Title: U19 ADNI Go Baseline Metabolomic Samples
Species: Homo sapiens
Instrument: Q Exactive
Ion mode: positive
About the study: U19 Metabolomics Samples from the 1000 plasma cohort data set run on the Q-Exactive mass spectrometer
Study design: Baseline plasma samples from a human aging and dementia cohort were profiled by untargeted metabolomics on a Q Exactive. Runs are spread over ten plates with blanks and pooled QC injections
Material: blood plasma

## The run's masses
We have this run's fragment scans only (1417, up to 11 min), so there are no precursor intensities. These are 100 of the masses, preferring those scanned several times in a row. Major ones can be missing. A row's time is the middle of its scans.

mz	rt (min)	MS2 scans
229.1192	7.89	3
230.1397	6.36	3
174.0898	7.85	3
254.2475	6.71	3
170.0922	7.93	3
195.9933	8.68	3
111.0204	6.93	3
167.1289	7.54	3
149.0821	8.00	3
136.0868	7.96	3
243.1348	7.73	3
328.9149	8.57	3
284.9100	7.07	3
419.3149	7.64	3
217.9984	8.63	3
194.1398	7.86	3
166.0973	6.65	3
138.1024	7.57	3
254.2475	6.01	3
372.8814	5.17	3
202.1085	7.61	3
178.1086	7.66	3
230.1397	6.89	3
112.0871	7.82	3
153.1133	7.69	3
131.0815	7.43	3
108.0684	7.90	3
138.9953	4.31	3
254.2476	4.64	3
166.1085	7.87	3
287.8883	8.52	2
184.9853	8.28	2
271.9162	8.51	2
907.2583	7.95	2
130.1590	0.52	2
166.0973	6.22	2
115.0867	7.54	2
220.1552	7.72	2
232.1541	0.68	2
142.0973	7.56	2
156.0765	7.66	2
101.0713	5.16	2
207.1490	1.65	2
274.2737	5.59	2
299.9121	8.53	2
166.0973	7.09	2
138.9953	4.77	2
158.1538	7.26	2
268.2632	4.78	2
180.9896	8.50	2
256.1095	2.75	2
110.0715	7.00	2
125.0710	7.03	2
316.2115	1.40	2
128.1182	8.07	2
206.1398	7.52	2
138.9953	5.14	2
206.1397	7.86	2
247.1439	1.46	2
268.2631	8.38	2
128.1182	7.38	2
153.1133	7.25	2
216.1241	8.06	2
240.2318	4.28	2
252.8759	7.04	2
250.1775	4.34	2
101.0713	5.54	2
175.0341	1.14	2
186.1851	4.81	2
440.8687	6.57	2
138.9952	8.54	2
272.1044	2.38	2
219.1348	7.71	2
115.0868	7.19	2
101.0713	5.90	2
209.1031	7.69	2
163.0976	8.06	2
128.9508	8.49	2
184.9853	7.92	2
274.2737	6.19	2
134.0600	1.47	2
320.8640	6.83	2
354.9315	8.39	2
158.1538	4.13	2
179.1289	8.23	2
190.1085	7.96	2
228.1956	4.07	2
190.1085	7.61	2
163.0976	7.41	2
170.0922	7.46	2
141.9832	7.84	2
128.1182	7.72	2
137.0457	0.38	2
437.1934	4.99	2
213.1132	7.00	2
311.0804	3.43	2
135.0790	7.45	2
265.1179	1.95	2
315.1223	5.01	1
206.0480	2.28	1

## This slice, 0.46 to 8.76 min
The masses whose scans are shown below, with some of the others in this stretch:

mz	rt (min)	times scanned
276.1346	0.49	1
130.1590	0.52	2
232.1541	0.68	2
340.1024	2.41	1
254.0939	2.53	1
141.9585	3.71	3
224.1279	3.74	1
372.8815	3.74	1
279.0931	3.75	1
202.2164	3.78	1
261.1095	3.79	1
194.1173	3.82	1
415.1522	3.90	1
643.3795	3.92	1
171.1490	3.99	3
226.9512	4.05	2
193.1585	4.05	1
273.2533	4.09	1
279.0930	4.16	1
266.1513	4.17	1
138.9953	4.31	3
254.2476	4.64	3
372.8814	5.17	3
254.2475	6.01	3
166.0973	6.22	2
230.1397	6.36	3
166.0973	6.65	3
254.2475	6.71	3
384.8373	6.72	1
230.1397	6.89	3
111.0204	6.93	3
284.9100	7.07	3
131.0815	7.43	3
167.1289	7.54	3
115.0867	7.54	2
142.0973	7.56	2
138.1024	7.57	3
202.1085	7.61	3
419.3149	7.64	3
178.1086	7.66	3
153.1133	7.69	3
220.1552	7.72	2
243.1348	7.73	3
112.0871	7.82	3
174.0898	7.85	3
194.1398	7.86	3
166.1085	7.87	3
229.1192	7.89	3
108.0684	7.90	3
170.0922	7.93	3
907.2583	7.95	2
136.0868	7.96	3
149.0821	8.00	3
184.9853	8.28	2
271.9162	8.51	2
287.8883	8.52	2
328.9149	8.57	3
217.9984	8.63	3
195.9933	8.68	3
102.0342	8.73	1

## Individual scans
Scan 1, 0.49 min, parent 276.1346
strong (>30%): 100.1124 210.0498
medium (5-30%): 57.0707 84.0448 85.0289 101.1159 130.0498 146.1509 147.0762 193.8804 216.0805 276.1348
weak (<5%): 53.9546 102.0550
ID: By mass alone: 130.0498 C5H8NO3+, 100.1124 C6H14N+, 84.0448 C4H6NO+.

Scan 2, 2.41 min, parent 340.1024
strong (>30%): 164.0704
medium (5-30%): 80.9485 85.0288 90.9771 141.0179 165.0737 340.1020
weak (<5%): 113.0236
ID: Neutral losses: C6H8O6 to 164.0704. Tentative formulas, best first: C15H18NO8+ 0.89. If C15H18NO8+: assigned ions: 164.0704 C9H10NO2+, 141.0179 C6H5O4+, 113.0236 C5H5O3+, 85.0288 C4H5O2+.

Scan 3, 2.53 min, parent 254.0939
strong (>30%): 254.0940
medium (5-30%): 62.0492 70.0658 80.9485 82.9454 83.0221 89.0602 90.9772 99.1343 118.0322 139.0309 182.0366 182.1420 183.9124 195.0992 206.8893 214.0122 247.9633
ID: Composition C13H17ClNO2+; not identified further. Another ion of the same compound would help confirm this.

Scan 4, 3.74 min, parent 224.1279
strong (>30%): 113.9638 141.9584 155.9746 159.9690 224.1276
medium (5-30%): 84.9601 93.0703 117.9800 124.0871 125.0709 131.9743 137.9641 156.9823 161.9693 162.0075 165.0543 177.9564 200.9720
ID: Best ion formula, uncertain: C12H18NO3+. The call may need more than this one scan. Some main peaks are unassigned, so the spectrum may be mixed.

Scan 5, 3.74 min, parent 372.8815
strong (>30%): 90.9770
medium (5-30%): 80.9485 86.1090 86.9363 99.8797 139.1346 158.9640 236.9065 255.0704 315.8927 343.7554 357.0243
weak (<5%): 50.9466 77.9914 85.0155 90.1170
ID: Reads as inorganic or metal-containing ion.

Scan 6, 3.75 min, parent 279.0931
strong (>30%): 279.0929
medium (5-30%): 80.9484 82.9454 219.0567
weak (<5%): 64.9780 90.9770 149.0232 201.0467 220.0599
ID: Composition C18H16OP+; not identified further. A better scan would help confirm this.

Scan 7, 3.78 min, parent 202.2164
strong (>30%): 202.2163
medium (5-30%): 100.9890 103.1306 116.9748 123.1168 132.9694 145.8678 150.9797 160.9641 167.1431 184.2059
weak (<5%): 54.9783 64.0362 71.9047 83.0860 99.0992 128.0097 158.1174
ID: Composition C12H28NO+; not identified further. A better scan would help confirm this.

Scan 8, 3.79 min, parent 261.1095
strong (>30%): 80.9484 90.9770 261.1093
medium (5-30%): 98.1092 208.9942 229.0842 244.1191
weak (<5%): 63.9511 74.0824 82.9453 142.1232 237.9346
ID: Composition C13H18NaO4+; not identified further. Another ion of the same compound would help confirm this. Some main peaks are unassigned, so the spectrum may be mixed.

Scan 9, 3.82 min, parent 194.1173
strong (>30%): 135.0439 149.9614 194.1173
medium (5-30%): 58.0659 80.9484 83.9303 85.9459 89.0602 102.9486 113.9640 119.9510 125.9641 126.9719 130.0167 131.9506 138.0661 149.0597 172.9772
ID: Composition C11H16NO2+; not identified further. A better scan would help confirm this.

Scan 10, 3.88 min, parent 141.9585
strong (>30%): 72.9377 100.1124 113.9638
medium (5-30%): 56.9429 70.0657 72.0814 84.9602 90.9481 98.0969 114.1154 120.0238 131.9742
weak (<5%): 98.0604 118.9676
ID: Reads as inorganic or metal-containing ion.

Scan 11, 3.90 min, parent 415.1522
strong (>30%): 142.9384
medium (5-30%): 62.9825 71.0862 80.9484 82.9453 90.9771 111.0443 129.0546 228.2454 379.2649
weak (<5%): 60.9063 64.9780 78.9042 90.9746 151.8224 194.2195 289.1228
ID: By mass alone: 129.0546 C6H9O3+, 111.0443 C6H7O2+.

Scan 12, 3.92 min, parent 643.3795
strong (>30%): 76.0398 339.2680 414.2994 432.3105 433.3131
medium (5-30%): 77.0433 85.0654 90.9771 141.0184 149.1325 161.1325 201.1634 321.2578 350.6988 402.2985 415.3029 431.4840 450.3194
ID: [M+NH4]+ of C32H51NO11; a weak lead is Glycochenodeoxycholic acid 3-glucuronide, CC(CCC(=O)NCC(=O)O)C1CCC2C3C(O)CC4CC(OC5OC(C(=O)O)C(O)C(O)C5O)CCC4(C)C3CCC12C or something close to it.
Peak assignments:
432.3105 C26H42NO4+
414.2994 C26H40NO3+
339.2680 C24H35O+
321.2578 C24H33+
201.1634 C15H21+
161.1325 C12H17+
149.1325 C11H17+
141.0184 C6H5O4+
85.0654 C5H9O+
76.0398 C2H6NO2+
Chance of each structure for C32H51NO11 [M+NH4]+:
Glycochenodeoxycholic acid 3-glucuronide, CC(CCC(=O)NCC(=O)O)C1CCC2C3C(O)CC4CC(OC5OC(C(=O)O)C(O)C(O)C5O)CCC4(C)C3CCC12C, p=33%
not listed, p=67%

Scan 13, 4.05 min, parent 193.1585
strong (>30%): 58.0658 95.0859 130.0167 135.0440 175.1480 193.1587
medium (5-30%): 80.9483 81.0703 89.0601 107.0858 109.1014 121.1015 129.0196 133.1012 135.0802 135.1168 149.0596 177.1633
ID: Composition C13H21O+; not identified further.

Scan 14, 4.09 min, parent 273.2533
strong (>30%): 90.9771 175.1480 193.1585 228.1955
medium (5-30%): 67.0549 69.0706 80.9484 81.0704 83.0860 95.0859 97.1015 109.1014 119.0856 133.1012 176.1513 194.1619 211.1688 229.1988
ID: Neutral losses: C2H7N to 228.1955. By mass alone: 97.1015 C7H13+.

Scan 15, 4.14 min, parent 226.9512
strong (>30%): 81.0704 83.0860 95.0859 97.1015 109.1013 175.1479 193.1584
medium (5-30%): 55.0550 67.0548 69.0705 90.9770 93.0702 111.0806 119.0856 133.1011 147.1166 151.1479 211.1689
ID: Reads as salt cluster ion. A better scan would help confirm this.

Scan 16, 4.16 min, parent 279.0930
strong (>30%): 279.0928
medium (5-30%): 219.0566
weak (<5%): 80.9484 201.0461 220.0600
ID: Best ion formula, uncertain: C18H16OP+.

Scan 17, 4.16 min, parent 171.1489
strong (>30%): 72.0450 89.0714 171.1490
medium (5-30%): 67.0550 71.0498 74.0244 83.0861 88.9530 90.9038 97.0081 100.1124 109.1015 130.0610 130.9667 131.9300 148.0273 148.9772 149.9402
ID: Ion C9H19N2O+, likely [M+H]+ of C9H18N2O; structure open.
Peak assignments:
171.1490 C9H19N2O+ (precursor)
109.1015 C8H13+ (CH6N2O lost)
100.1124 C6H14N+ (C3H5NO lost)
89.0714 C3H9N2O+ (C6H10 lost)
83.0861 C6H11+ (C3H8N2O lost)
72.0450 C3H6NO+ (C6H13N lost)
71.0498 C4H7O+ (C5H12N2 lost)
67.0550 C5H7+ (C4H12N2O lost)
Chance of each structure for C9H18N2O [M+H]+:
3-Cyclohexyl-1,1-dimethylurea, CN(C)C(=O)NC1CCCCC1, p=24%
2-amino-N-cyclohexylpropanamide, CC(N)C(=O)NC1CCCCC1, p=7%
not listed, p=69%

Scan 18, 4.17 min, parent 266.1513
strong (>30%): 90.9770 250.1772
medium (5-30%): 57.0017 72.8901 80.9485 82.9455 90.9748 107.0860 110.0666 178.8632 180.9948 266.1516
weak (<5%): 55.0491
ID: Composition C13H25KNO2+; not identified further. Another ion of the same compound would help confirm this. Some main peaks are unassigned, so the spectrum may be mixed.

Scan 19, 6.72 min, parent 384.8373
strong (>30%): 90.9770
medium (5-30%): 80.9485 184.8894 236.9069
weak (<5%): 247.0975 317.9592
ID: Reads as inorganic or metal-containing ion.

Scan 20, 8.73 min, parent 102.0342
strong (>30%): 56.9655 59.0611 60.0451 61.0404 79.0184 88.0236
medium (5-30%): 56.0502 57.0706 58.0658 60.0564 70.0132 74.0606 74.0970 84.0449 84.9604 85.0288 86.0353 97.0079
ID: Not annotated.

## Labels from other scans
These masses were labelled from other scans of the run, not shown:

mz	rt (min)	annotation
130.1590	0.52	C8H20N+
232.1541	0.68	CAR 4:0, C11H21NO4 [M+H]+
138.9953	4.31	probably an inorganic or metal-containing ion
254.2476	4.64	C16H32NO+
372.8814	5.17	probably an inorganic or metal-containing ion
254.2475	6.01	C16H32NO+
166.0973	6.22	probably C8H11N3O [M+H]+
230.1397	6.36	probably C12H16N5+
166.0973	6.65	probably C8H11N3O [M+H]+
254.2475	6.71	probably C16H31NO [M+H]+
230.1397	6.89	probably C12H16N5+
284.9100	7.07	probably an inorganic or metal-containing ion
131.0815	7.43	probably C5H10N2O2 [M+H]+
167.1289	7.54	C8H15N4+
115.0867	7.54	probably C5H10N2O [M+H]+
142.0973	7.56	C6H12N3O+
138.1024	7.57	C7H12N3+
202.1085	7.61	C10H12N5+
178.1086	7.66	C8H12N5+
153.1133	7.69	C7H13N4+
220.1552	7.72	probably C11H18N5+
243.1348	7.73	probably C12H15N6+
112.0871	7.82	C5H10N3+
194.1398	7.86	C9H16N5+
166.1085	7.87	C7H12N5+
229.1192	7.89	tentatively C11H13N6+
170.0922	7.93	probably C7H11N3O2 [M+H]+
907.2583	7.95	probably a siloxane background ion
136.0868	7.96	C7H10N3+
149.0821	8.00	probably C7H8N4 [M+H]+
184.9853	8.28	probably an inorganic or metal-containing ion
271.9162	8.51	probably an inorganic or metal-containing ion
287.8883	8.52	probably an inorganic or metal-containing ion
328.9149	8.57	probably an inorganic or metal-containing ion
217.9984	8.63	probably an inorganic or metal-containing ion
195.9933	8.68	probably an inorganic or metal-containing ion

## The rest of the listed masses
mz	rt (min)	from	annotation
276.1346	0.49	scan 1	no label
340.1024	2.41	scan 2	no label
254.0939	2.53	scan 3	probably C13H17ClNO2+
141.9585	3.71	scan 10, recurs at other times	probably an inorganic or metal-containing ion (perhaps background, or a peak's tail)
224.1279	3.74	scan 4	tentatively C12H18NO3+ (the spectrum may be mixed)
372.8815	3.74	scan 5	probably an inorganic or metal-containing ion
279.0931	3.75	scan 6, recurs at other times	probably C18H16OP+ (perhaps background, or a peak's tail)
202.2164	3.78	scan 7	probably C12H28NO+
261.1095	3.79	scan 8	probably C13H18NaO4+ (the spectrum may be mixed)
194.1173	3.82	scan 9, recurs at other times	probably C11H16NO2+ (perhaps background, or a peak's tail)
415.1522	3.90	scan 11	no label
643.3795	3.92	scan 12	tentatively Glycochenodeoxycholic acid 3-glucuronide or an isomer, C32H51NO11 [M+NH4]+
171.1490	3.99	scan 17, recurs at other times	probably C9H18N2O [M+H]+ (perhaps background, or a peak's tail)
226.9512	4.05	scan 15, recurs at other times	probably a salt cluster ion (perhaps background, or a peak's tail)
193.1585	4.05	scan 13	probably C13H21O+
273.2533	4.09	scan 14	no label
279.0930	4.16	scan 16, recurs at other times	tentatively C18H16OP+ (perhaps background, or a peak's tail)
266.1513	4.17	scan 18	probably C13H25KNO2+ (the spectrum may be mixed)
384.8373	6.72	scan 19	probably an inorganic or metal-containing ion
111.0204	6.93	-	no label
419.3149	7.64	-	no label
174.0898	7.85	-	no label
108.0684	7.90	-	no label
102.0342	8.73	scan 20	no label